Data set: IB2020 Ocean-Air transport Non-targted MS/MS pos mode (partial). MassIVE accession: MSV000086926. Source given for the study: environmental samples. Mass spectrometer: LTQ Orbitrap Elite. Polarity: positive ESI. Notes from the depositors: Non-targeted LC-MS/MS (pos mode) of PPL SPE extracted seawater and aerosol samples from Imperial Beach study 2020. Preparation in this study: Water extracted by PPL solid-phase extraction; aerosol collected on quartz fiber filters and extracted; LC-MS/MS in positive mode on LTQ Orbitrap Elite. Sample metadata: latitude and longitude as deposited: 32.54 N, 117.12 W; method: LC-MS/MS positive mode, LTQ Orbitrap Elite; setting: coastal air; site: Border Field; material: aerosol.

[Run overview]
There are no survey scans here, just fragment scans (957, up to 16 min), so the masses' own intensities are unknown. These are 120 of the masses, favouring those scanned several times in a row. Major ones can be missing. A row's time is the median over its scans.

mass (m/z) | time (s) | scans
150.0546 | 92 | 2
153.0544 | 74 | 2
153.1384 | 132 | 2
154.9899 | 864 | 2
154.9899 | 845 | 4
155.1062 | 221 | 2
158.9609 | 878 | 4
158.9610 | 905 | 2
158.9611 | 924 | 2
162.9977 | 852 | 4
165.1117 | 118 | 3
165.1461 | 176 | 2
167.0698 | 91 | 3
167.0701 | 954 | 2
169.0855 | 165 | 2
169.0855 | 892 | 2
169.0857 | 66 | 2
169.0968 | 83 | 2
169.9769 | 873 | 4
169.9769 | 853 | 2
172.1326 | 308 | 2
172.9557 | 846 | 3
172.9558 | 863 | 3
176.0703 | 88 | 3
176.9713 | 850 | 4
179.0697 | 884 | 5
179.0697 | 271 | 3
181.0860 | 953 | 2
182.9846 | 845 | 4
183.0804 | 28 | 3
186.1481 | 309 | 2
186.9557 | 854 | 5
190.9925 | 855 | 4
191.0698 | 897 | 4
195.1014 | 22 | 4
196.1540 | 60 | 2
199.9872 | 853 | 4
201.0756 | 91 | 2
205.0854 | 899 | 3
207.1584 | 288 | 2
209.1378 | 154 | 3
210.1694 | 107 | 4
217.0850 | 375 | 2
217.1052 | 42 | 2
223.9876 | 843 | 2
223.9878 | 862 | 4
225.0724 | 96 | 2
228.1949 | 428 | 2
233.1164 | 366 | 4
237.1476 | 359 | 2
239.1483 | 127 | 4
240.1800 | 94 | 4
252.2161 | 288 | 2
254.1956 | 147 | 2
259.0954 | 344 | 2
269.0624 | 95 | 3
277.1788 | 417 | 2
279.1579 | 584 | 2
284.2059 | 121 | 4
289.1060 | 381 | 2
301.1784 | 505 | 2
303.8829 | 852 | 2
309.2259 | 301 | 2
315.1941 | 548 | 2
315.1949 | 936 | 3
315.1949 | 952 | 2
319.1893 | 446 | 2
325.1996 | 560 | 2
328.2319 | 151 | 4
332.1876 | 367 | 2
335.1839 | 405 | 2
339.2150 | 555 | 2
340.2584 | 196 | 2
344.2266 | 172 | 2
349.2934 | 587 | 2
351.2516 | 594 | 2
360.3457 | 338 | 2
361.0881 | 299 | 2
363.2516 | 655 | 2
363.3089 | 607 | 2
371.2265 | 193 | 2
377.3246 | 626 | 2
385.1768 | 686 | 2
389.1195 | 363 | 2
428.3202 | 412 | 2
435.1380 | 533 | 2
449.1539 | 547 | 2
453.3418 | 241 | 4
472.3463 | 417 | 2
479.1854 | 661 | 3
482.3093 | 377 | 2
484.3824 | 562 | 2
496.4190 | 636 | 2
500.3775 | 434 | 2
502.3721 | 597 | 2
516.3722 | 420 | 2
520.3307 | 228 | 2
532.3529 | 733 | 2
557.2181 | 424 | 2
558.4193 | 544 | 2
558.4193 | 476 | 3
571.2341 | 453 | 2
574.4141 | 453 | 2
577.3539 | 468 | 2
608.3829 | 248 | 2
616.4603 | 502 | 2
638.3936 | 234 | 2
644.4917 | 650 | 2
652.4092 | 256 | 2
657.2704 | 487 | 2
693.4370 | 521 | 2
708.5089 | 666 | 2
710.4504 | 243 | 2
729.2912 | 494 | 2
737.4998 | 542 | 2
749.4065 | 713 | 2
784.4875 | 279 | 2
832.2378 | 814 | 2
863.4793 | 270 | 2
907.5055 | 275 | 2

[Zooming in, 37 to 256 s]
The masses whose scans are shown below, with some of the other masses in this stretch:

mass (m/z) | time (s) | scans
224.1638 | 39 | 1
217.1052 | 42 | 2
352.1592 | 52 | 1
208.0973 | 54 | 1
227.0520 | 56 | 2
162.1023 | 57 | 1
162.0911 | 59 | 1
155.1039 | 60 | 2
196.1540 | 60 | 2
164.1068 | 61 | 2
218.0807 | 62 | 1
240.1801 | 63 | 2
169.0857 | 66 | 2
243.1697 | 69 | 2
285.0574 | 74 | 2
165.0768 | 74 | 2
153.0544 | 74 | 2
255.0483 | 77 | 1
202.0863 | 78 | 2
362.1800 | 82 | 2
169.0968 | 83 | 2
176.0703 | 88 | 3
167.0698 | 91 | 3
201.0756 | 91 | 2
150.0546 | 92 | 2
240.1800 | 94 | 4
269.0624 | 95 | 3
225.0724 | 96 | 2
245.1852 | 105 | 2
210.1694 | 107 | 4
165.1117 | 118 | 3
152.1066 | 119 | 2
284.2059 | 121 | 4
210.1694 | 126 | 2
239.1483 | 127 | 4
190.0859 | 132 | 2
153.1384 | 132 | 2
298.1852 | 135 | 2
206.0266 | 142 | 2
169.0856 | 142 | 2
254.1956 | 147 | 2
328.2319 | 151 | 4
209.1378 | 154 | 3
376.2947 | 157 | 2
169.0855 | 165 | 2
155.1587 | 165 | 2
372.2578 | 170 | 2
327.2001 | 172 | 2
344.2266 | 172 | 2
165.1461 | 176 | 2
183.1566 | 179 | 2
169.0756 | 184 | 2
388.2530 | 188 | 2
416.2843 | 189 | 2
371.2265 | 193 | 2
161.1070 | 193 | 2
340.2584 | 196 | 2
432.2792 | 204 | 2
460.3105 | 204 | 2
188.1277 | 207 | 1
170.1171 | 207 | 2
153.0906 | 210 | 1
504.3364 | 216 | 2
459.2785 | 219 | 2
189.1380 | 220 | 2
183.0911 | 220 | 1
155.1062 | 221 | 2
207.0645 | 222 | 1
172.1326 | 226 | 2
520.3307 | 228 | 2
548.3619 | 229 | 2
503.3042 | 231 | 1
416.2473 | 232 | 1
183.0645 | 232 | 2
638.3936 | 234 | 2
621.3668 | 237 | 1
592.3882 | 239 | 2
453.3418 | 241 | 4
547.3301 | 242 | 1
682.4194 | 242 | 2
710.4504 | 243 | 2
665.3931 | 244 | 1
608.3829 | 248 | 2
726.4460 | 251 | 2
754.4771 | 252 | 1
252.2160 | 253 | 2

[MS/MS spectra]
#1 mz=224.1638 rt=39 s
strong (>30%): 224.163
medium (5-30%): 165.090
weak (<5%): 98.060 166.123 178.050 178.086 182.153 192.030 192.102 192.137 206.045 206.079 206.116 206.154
The ion is C13H22NO2+.
Fragment ions:
- 224.163: C13H22NO2+ precursor
- 192.137: C12H18NO+
- 182.153: C11H20NO+
- 166.123: C10H16NO+
- 165.090: C10H13O2+
- 98.060: C5H8NO+

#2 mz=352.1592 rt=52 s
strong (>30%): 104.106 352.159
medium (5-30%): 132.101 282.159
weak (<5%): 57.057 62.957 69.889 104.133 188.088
Low-mass fragments fit 132.101 C6H14NO2+, 104.106 C5H14NO+. Possible markers: 104.106 (choline). Formula candidates: C14H26NO9+, score 0.25. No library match.

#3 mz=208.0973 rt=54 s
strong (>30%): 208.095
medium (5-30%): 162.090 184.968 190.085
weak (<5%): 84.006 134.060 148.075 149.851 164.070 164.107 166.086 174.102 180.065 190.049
Mass differences fit CO2 to 164.107. Low-mass fragments fit 166.086 C9H12NO2+, 164.107 C10H14NO+, 162.090 C10H12NO+. No formula scored well. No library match.

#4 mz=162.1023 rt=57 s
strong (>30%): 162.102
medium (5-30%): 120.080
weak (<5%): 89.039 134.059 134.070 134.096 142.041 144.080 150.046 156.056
Tentative composition C9H12N3+.
Fragment ions:
- 162.102: C9H12N3+ precursor
- 134.070: C7H8N3+
- 120.080: C8H10N+
- 89.039: C7H5+

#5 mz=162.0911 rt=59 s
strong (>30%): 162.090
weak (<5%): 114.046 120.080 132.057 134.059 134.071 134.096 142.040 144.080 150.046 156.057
Tentative composition C10H12NO+.
Fragment ions:
- 162.090: C10H12NO+ precursor
- 144.080: C10H10N+
- 134.096: C9H12N+
- 134.059: C8H8NO+
- 132.057: C9H8O+•
- 120.080: C8H10N+
- 114.046: C9H6+•
Structure candidates for C10H11NO [M+H]+, most likely first:
- 12% 2,4,5,5a-tetrahydro-2-benzazepin-3-one, O=C1CCC2C=CC=CC2=CN1
- 88% something else

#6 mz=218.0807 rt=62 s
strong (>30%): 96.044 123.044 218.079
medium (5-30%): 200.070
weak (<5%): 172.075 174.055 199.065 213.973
The ion is C12H12NO3+.
Fragment ions:
- 218.079: C12H12NO3+ precursor
- 200.070: C12H10NO2+
- 174.055: C10H8NO2+
- 172.075: C11H10NO+
- 123.044: C7H7O2+
- 96.044: C5H6NO+

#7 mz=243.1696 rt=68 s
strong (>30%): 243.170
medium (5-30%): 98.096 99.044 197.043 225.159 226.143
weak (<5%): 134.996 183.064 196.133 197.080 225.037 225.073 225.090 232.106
The ion is C12H23N2O3+. A better scan would help confirm this.
Fragment ions:
- 243.170: C12H23N2O3+ precursor
- 226.143: C12H20NO3+
- 225.159: C12H21N2O2+
- 196.133: C11H18NO2+
- 99.044: C5H7O2+
- 98.096: C6H12N+

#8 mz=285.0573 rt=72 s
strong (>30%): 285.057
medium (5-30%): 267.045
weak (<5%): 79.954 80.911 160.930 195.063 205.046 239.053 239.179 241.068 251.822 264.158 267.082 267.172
The ion is C10H14NaO8+. A better scan would help confirm this.

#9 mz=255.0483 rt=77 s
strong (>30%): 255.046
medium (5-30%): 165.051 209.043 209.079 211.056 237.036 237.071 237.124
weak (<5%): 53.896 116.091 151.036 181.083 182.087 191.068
Mass differences fit CH2O2 to 209.043. No formula scored well. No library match.

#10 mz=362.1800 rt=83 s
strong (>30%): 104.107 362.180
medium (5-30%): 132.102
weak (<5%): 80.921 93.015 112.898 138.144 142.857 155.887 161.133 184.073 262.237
Low-mass fragments fit 132.102 C6H14NO2+, 104.107 C5H14NO+. Possible markers: 104.107 (choline). Formula candidates: C16H28NO8+, score 0.38. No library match.

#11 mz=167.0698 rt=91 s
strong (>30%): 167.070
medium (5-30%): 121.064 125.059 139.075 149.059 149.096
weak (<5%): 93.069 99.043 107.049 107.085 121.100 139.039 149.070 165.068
The ion is C9H11O3+.
Fragment ions:
- 167.070: C9H11O3+ precursor
- 149.059: C9H9O2+
- 139.075: C8H11O2+
- 139.039: C7H7O3+
- 125.059: C7H9O2+
- 121.064: C8H9O+
- 107.049: C7H7O+
- 99.043: C5H7O2+
- 93.069: C7H9+

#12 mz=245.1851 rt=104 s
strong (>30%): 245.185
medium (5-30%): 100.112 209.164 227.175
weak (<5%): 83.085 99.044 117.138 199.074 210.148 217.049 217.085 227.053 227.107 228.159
C12H25N2O3+; most likely C12H24N2O3 as [M+H]+. No structure assigned.
Fragment ions:
- 245.185: C12H25N2O3+ precursor
- 227.175: C12H23N2O2+
- 210.148: C12H20NO2+
- 209.164: C12H21N2O+
- 117.138: C6H17N2+
- 100.112: C6H14N+
Structure candidates for C12H24N2O3 [M+H]+, most likely first:
- 22% 6-(6-aminohexylamino)-6-oxohexanoic acid, NCCCCCCNC(=O)CCCCC(=O)O (in silico)
- 78% something else

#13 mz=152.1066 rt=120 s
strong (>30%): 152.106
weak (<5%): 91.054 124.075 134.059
The ion is C9H14NO+.
Fragment ions:
- 152.106: C9H14NO+ precursor
- 124.075: C7H10NO+
- 91.054: C7H7+
Structure candidates for C9H13NO [M+H]+, most likely first:
- 17% Cathine, CC(N)C(O)c1ccccc1
- 83% something else

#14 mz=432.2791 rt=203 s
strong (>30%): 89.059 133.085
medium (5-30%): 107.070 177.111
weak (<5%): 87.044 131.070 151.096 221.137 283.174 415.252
[M+NH4]+ of C18H38O10, probably Nonaethylene glycol, OCCOCCOCCOCCOCCOCCOCCOCCOCCO. Likely class: Organooxygen compounds.
Fragment ions:
- 415.252: C18H39O10+
- 177.111: C8H17O4+
- 133.085: C6H13O3+
- 107.070: C4H11O3+
- 89.059: C4H9O2+
- 87.044: C4H7O2+
Structure candidates for C18H38O10 [M+NH4]+, most likely first:
- 88% Nonaethylene glycol, OCCOCCOCCOCCOCCOCCOCCOCCOCCO
- 12% something else

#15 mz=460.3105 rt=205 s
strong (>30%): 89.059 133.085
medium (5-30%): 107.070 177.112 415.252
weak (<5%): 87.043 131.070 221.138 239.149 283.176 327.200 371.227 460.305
Tentatively PEG-10EO, CCOCCOCCOCCOCCOCCOCCOCCOCCOCCO (C20H42O10, [M+NH4]+). Likely class: Organooxygen compounds.
Fragment ions:
- 460.305: C20H46NO10+ precursor
- 415.252: C18H39O10+
- 177.112: C8H17O4+
- 133.085: C6H13O3+
- 107.070: C4H11O3+
- 89.059: C4H9O2+
- 87.043: C4H7O2+
Structure candidates for C20H42O10 [M+NH4]+, most likely first:
- 54% PEG-10EO, CCOCCOCCOCCOCCOCCOCCOCCOCCOCCO
- 46% something else

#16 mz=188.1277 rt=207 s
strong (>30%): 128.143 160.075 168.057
The ion is C9H18NO3+. A better scan would help confirm this.

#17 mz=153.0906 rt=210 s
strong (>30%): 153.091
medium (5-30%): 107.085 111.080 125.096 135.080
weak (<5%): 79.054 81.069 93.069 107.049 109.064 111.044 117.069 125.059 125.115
The ion is C9H13O2+.
Fragment ions:
- 153.091: C9H13O2+ precursor
- 135.080: C9H11O+
- 125.096: C8H13O+
- 125.059: C7H9O2+
- 117.069: C9H9+
- 111.080: C7H11O+
- 111.044: C6H7O2+
- 109.064: C7H9O+
- 107.085: C8H11+
- 107.049: C7H7O+
- 93.069: C7H9+
- 81.069: C6H9+
- 79.054: C6H7+

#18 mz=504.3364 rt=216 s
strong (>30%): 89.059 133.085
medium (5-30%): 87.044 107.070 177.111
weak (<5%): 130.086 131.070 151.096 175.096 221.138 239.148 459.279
Tentatively CCOCCOCCOCCOCCOCCOCCOCCOCCOCCOCCO (C22H46O11, [M+NH4]+). Likely class: Organooxygen compounds.
Fragment ions:
- 459.279: C20H43O11+
- 177.111: C8H17O4+
- 133.085: C6H13O3+
- 107.070: C4H11O3+
- 89.059: C4H9O2+
- 87.044: C4H7O2+
Structure candidates for C22H46O11 [M+NH4]+, most likely first:
- 64% CCOCCOCCOCCOCCOCCOCCOCCOCCOCCOCCO
- 3% OCCOCCOCCOCCOCCCCOCCOCCOCCOCCOCCO
- 33% something else

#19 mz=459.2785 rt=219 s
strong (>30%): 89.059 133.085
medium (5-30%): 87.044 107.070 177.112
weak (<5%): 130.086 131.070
[M+H]+ of C20H42O11, probably decaethylene glycol, OCCOCCOCCOCCOCCOCCOCCOCCOCCOCCO. Likely class: Organooxygen compounds.
Fragment ions:
- 177.112: C8H17O4+
- 133.085: C6H13O3+
- 107.070: C4H11O3+
- 89.059: C4H9O2+
- 87.044: C4H7O2+
Structure candidates for C20H42O11 [M+H]+, most likely first:
- 70% decaethylene glycol, OCCOCCOCCOCCOCCOCCOCCOCCOCCOCCO
- 30% something else

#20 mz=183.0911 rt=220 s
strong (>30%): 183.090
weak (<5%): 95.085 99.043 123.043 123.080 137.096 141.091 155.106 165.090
Low-mass fragments fit 95.085 C7H11+. No formula scored well. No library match.

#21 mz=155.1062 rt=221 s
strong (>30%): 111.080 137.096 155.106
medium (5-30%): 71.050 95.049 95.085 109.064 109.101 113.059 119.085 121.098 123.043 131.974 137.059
The ion is C9H15O2+. Possibly formed in the source.
Fragment ions:
- 155.106: C9H15O2+ precursor
- 137.096: C9H13O+
- 119.085: C9H11+
- 113.059: C6H9O2+
- 111.080: C7H11O+
- 109.101: C8H13+
- 109.064: C7H9O+
- 95.085: C7H11+
- 95.049: C6H7O+
- 71.050: C4H7O+

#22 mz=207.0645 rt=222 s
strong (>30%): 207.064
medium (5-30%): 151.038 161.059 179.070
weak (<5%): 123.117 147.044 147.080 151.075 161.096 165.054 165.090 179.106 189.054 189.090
The ion is C11H11O4+.
Fragment ions:
- 207.064: C11H11O4+ precursor
- 189.054: C11H9O3+
- 179.070: C10H11O3+
- 165.054: C9H9O3+
- 161.059: C10H9O2+
- 151.075: C9H11O2+
- 151.038: C8H7O3+
- 147.044: C9H7O2+

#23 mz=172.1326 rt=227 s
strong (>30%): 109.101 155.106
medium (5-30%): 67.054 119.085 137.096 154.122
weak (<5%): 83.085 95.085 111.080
The ion is C9H18NO2+. Likely class: Lactones.
Fragment ions:
- 155.106: C9H15O2+
- 154.122: C9H16NO+
- 137.096: C9H13O+
- 119.085: C9H11+
- 109.101: C8H13+
- 95.085: C7H11+
- 67.054: C5H7+

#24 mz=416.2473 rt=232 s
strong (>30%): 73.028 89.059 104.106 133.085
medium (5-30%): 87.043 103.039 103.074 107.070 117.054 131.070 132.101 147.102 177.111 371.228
The ion is C17H38NO10+.
Fragment ions:
- 177.111: C8H17O4+
- 147.102: C7H15O3+
- 133.085: C6H13O3+
- 131.070: C6H11O3+
- 117.054: C5H9O3+
- 107.070: C4H11O3+
- 103.074: C5H11O2+
- 103.039: C4H7O3+
- 89.059: C4H9O2+
- 87.043: C4H7O2+
- 73.028: C3H5O2+

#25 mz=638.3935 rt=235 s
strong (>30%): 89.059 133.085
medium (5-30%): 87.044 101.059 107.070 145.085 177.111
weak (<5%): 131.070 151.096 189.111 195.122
C27H60NO15+; most likely C27H56O15 as [M+NH4]+. No structure assigned. Likely class: Glycerolipids.
Fragment ions:
- 177.111: C8H17O4+
- 145.085: C7H13O3+
- 133.085: C6H13O3+
- 107.070: C4H11O3+
- 101.059: C5H9O2+
- 89.059: C4H9O2+
- 87.044: C4H7O2+
Structure candidates for C27H56O15 [M+NH4]+, most likely first:
- 11% OCCOCCOCCOCCOCCOCCOCCOCCOCCOCCOCCOCOCCOCCO
- 10% OCCOCCOCCOCCOCCOCCOCC(O)COCCOCCOCCOCCOCCOCCO (in silico)
- 79% something else

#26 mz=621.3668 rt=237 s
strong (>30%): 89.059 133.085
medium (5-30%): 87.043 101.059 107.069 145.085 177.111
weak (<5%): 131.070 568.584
Comes out with scan 25, and the two masses fit one molecule, C27H56O15, as [M+NH4]+ there and [M+H]+ here. So this ion is probably C27H57O15+.
Fragment ions:
- 177.111: C8H17O4+
- 145.085: C7H13O3+
- 133.085: C6H13O3+
- 131.070: C6H11O3+
- 107.069: C4H11O3+
- 101.059: C5H9O2+
- 89.059: C4H9O2+
- 87.043: C4H7O2+

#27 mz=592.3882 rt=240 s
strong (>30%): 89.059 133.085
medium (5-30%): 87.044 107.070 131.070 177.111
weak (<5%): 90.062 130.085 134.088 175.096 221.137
C26H58NO13+; most likely C26H54O13 as [M+NH4]+. No structure assigned. Likely class: Organooxygen compounds.
Fragment ions:
- 177.111: C8H17O4+
- 133.085: C6H13O3+
- 131.070: C6H11O3+
- 107.070: C4H11O3+
- 89.059: C4H9O2+
- 87.044: C4H7O2+
Structure candidates for C26H54O13 [M+NH4]+, most likely first:
- 43% CCOCCOCCOCCOCCOCCOCCOCCOCCOCCOCCOCCOCCO
- 5% OCCOCCOCCOCCOCCOCCCCOCCOCCOCCOCCOCCOCCO
- 52% something else

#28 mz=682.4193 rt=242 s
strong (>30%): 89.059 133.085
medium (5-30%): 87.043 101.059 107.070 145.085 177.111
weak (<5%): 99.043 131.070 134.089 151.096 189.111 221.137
C29H64NO16+; most likely C29H60O16 as [M+NH4]+. No structure assigned.
Fragment ions:
- 177.111: C8H17O4+
- 145.085: C7H13O3+
- 133.085: C6H13O3+
- 131.070: C6H11O3+
- 107.070: C4H11O3+
- 101.059: C5H9O2+
- 89.059: C4H9O2+
- 87.043: C4H7O2+
Structure candidates for C29H60O16 [M+NH4]+, most likely first:
- 9% OCCOCCOCCOCCOCCOCCOCCOCC(O)COCCOCCOCCOCCOCCOCCO (in silico)
- 5% COC(O)COCCOCCOCCOCCOCCOCCOCCOCCOCCOCCOCCOCCOCCO
- 3% OCCOCCOCCOCCOCCOCCOCC(O)CC(O)COCCOCCOCCOCCOCCOCCO (in silico)
- 83% something else

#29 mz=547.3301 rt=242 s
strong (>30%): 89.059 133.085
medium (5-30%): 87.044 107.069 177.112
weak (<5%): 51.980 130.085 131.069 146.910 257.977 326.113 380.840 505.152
[M+H]+ of C24H50O13, probably dodecaethylene glycol, OCCOCCOCCOCCOCCOCCOCCOCCOCCOCCOCCOCCO. Likely class: Organooxygen compounds.
Fragment ions:
- 177.112: C8H17O4+
- 133.085: C6H13O3+
- 131.069: C6H11O3+
- 107.069: C4H11O3+
- 89.059: C4H9O2+
- 87.044: C4H7O2+
Structure candidates for C24H50O13 [M+H]+, most likely first:
- 84% dodecaethylene glycol, OCCOCCOCCOCCOCCOCCOCCOCCOCCOCCOCCOCCO
- 16% something else

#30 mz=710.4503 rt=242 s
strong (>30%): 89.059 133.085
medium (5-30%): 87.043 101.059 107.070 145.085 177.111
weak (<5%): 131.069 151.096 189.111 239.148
C31H68NO16+; most likely C31H64O16 as [M+NH4]+. No structure assigned. Likely class: Organooxygen compounds.
Fragment ions:
- 177.111: C8H17O4+
- 145.085: C7H13O3+
- 133.085: C6H13O3+
- 131.069: C6H11O3+
- 107.070: C4H11O3+
- 101.059: C5H9O2+
- 89.059: C4H9O2+
- 87.043: C4H7O2+
Structure candidates for C31H64O16 [M+NH4]+, most likely first:
- 15% COCCOCCOCCOCCOCCOCCOCCOCCOCCOCCOCCOCCOCCOCCOCCO
- 3% OCCOCCOCCOCCOCCOCCOCCCOCCOCCOCCOCCOCCOCCOCCOCCO (in silico)
- 3% CC(COCCOCCOCCOCCOCCOCCOCCO)OCCOCCOCCOCCOCCOCCOCCO (in silico)
- 3% OCCOCCOCCOCCOCCOCCOCCOCCCOCCOCCOCCOCCOCCOCCOCCO (in silico)
- 76% something else

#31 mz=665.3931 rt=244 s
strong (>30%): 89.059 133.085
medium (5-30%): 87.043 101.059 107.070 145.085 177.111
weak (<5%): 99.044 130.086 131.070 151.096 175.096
Appears at about the same time as scan 28, and the two masses fit one molecule, C29H60O16, as [M+NH4]+ there and [M+H]+ here. So this ion is probably C29H61O16+.
Fragment ions:
- 177.111: C8H17O4+
- 145.085: C7H13O3+
- 133.085: C6H13O3+
- 131.070: C6H11O3+
- 107.070: C4H11O3+
- 101.059: C5H9O2+
- 89.059: C4H9O2+
- 87.043: C4H7O2+
Structure candidates for C29H60O16 [M+H]+, most likely first:
- 5% OCCOCCOCCOCCOCCOCCOCCOCC(O)COCCOCCOCCOCCOCCOCCO (in silico)
- 3% OCCOCCOCCOCCOCCOCCOCCOCCOCCOCCOCCOCCOCCOCC(O)CO (in silico)
- 3% OCCOCCOCCOCCOCCOCCOCCOCOCCOCCOCCOCCOCCOCCOCCO (in silico)
- 89% something else

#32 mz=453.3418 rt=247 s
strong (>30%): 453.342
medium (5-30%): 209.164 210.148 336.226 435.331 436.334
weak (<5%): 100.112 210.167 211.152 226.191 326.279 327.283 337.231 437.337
The ion is C24H45N4O4+. Likely class: Lactams.
Fragment ions:
- 453.342: C24H45N4O4+ precursor
- 435.331: C24H43N4O3+
- 336.226: C18H30N3O3+
- 326.279: C18H36N3O2+
- 226.191: C12H24N3O+
- 210.148: C12H20NO2+
- 209.164: C12H21N2O+
- 100.112: C6H14N+

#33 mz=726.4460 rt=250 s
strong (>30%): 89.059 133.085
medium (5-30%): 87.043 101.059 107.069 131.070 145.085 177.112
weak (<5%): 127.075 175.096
C31H68NO17+; most likely C31H64O17 as [M+NH4]+. No structure assigned. Likely class: Glycerolipids.
Fragment ions:
- 177.112: C8H17O4+
- 145.085: C7H13O3+
- 133.085: C6H13O3+
- 131.070: C6H11O3+
- 107.069: C4H11O3+
- 101.059: C5H9O2+
- 89.059: C4H9O2+
- 87.043: C4H7O2+
Structure candidates for C31H64O17 [M+NH4]+, most likely first:
- 7% OCCOCCOCCOCCOCCOCCOCCOCC(O)COCCOCCOCCOCCOCCOCCOCCO (in silico)
- 3% OCCOCCOCCOCCOCCOCCOCCOCCOCC(O)COCCOCCOCCOCCOCCOCCO (in silico)
- 90% something else

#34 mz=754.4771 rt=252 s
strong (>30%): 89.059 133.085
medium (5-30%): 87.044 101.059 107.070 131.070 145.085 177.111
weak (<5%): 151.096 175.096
[M+NH4]+ of C33H68O17; a weak lead is OCCCOCCOCCOCCOCCOCCOCCOCCOCCOCCOCCOCCOCCOCCOCCOCCO or something close to it.
Fragment ions:
- 177.111: C8H17O4+
- 145.085: C7H13O3+
- 133.085: C6H13O3+
- 131.070: C6H11O3+
- 107.070: C4H11O3+
- 101.059: C5H9O2+
- 89.059: C4H9O2+
- 87.044: C4H7O2+

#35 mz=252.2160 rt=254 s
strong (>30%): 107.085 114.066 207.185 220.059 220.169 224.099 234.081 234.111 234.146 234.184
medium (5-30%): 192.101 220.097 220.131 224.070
Tentative composition C12H30NO4+. A better scan would help confirm this.

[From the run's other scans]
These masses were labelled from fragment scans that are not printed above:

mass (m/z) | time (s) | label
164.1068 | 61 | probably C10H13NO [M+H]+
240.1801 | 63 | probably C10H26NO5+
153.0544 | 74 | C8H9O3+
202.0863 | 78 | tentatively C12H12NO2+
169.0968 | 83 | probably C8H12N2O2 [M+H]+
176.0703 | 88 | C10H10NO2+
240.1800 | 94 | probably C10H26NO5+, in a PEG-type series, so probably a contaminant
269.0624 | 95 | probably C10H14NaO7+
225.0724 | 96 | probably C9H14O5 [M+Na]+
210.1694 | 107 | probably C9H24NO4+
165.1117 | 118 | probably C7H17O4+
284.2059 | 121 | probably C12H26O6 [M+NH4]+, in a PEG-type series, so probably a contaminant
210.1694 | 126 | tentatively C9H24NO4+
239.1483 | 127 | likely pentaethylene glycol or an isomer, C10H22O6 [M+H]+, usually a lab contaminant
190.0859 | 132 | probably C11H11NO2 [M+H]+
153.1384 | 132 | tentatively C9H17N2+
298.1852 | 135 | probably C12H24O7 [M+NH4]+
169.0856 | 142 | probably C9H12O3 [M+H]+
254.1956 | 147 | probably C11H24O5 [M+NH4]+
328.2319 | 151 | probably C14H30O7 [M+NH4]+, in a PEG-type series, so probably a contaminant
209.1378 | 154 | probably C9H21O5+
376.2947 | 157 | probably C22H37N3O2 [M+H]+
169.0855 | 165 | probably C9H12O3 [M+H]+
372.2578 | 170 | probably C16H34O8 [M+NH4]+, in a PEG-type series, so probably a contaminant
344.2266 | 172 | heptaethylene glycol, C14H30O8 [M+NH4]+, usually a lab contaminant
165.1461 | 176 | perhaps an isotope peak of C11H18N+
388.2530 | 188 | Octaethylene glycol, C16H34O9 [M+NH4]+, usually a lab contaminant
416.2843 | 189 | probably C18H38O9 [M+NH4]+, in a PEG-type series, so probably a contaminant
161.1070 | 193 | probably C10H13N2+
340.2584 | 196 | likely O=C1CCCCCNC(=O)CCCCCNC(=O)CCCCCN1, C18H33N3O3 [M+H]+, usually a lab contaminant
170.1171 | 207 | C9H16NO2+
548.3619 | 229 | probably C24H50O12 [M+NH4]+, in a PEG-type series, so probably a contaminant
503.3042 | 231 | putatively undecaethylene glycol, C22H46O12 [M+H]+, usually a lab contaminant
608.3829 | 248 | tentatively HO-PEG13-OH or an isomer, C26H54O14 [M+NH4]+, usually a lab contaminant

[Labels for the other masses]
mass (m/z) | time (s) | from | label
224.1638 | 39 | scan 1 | C13H22NO2+
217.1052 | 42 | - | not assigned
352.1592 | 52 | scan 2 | not assigned
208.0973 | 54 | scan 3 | not assigned
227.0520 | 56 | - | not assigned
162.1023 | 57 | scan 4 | tentatively C9H12N3+
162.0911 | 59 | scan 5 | tentatively C10H12NO+
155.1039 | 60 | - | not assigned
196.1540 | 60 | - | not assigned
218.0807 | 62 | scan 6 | C12H12NO3+
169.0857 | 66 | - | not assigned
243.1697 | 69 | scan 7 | probably C12H23N2O3+
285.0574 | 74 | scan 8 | probably C10H14NaO8+
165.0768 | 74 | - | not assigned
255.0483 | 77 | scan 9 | not assigned
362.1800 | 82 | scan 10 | not assigned
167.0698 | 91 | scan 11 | C9H11O3+
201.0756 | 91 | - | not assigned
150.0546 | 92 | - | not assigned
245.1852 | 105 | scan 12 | probably C12H24N2O3 [M+H]+
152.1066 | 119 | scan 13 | C9H14NO+
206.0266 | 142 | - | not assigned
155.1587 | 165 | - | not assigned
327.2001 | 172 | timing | probably [M+H]+ of the molecule that gives 344.2266 (heptaethylene glycol), usually a lab contaminant
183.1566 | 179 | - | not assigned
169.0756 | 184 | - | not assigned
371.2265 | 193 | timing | probably [M+H]+ of the molecule that gives 388.2530 (Octaethylene glycol), usually a lab contaminant
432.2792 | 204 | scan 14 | likely Nonaethylene glycol, C18H38O10 [M+NH4]+, usually a lab contaminant
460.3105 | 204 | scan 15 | tentatively PEG-10EO, C20H42O10 [M+NH4]+, usually a lab contaminant
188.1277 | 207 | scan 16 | probably C9H18NO3+
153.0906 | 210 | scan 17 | C9H13O2+
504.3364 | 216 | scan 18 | tentatively CCOCCOCCOCCOCCOCCOCCOCCOCCOCCOCCO, C22H46O11 [M+NH4]+, usually a lab contaminant
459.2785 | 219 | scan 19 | likely decaethylene glycol, C20H42O11 [M+H]+, usually a lab contaminant
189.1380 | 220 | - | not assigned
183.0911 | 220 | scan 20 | not assigned
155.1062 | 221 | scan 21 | C9H15O2+
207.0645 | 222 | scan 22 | C11H11O4+
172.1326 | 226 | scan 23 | C9H18NO2+
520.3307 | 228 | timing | probably [M+NH4]+ of the molecule that gives 503.3042 (putatively undecaethylene glycol), usually a lab contaminant
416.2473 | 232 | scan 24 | C17H38NO10+
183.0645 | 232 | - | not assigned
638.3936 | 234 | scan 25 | probably C27H56O15 [M+NH4]+, in a PEG-type series, so probably a contaminant
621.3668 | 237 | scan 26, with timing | probably [M+H]+ of the molecule that gives 638.3936 (C27H56O15), in a PEG-type series, so probably a contaminant
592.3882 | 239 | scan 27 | probably C26H54O13 [M+NH4]+, in a PEG-type series, so probably a contaminant
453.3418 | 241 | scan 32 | C24H45N4O4+
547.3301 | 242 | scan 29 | likely dodecaethylene glycol, C24H50O13 [M+H]+, usually a lab contaminant
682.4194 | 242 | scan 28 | probably C29H60O16 [M+NH4]+, in a PEG-type series, so probably a contaminant
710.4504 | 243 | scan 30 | probably C31H64O16 [M+NH4]+
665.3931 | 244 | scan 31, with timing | probably [M+H]+ of the molecule that gives 682.4194 (C29H60O16), in a PEG-type series, so probably a contaminant
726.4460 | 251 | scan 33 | probably C31H64O17 [M+NH4]+, in a PEG-type series, so probably a contaminant
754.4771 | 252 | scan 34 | tentatively OCCCOCCOCCOCCOCCOCCOCCOCCOCCOCCOCCOCCOCCOCCOCCOCCO or an isomer, C33H68O17 [M+NH4]+, usually a lab contaminant
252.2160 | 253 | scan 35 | tentatively C12H30NO4+

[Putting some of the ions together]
- At 172 s, 2 masses probably come from one molecule, heptaethylene glycol (C14H30O8), usually a lab contaminant: 344.2266 [M+NH4]+ and 327.2001 [M+H]+.
- At 188 s, 2 masses probably come from one molecule, Octaethylene glycol (C16H34O9), usually a lab contaminant: 388.2530 [M+NH4]+ and 371.2265 [M+H]+.
- At 231 s, 2 masses probably come from one molecule, putatively undecaethylene glycol (C22H46O12), usually a lab contaminant: 503.3042 [M+H]+ and 520.3307 [M+NH4]+.
- At 234 s, 2 masses probably come from one molecule, C27H56O15, in a PEG-type series, so probably a contaminant: 638.3936 [M+NH4]+ and 621.3668 [M+H]+.
- At 242 s, 2 masses probably come from one molecule, C29H60O16, in a PEG-type series, so probably a contaminant: 682.4194 [M+NH4]+ and 665.3931 [M+H]+.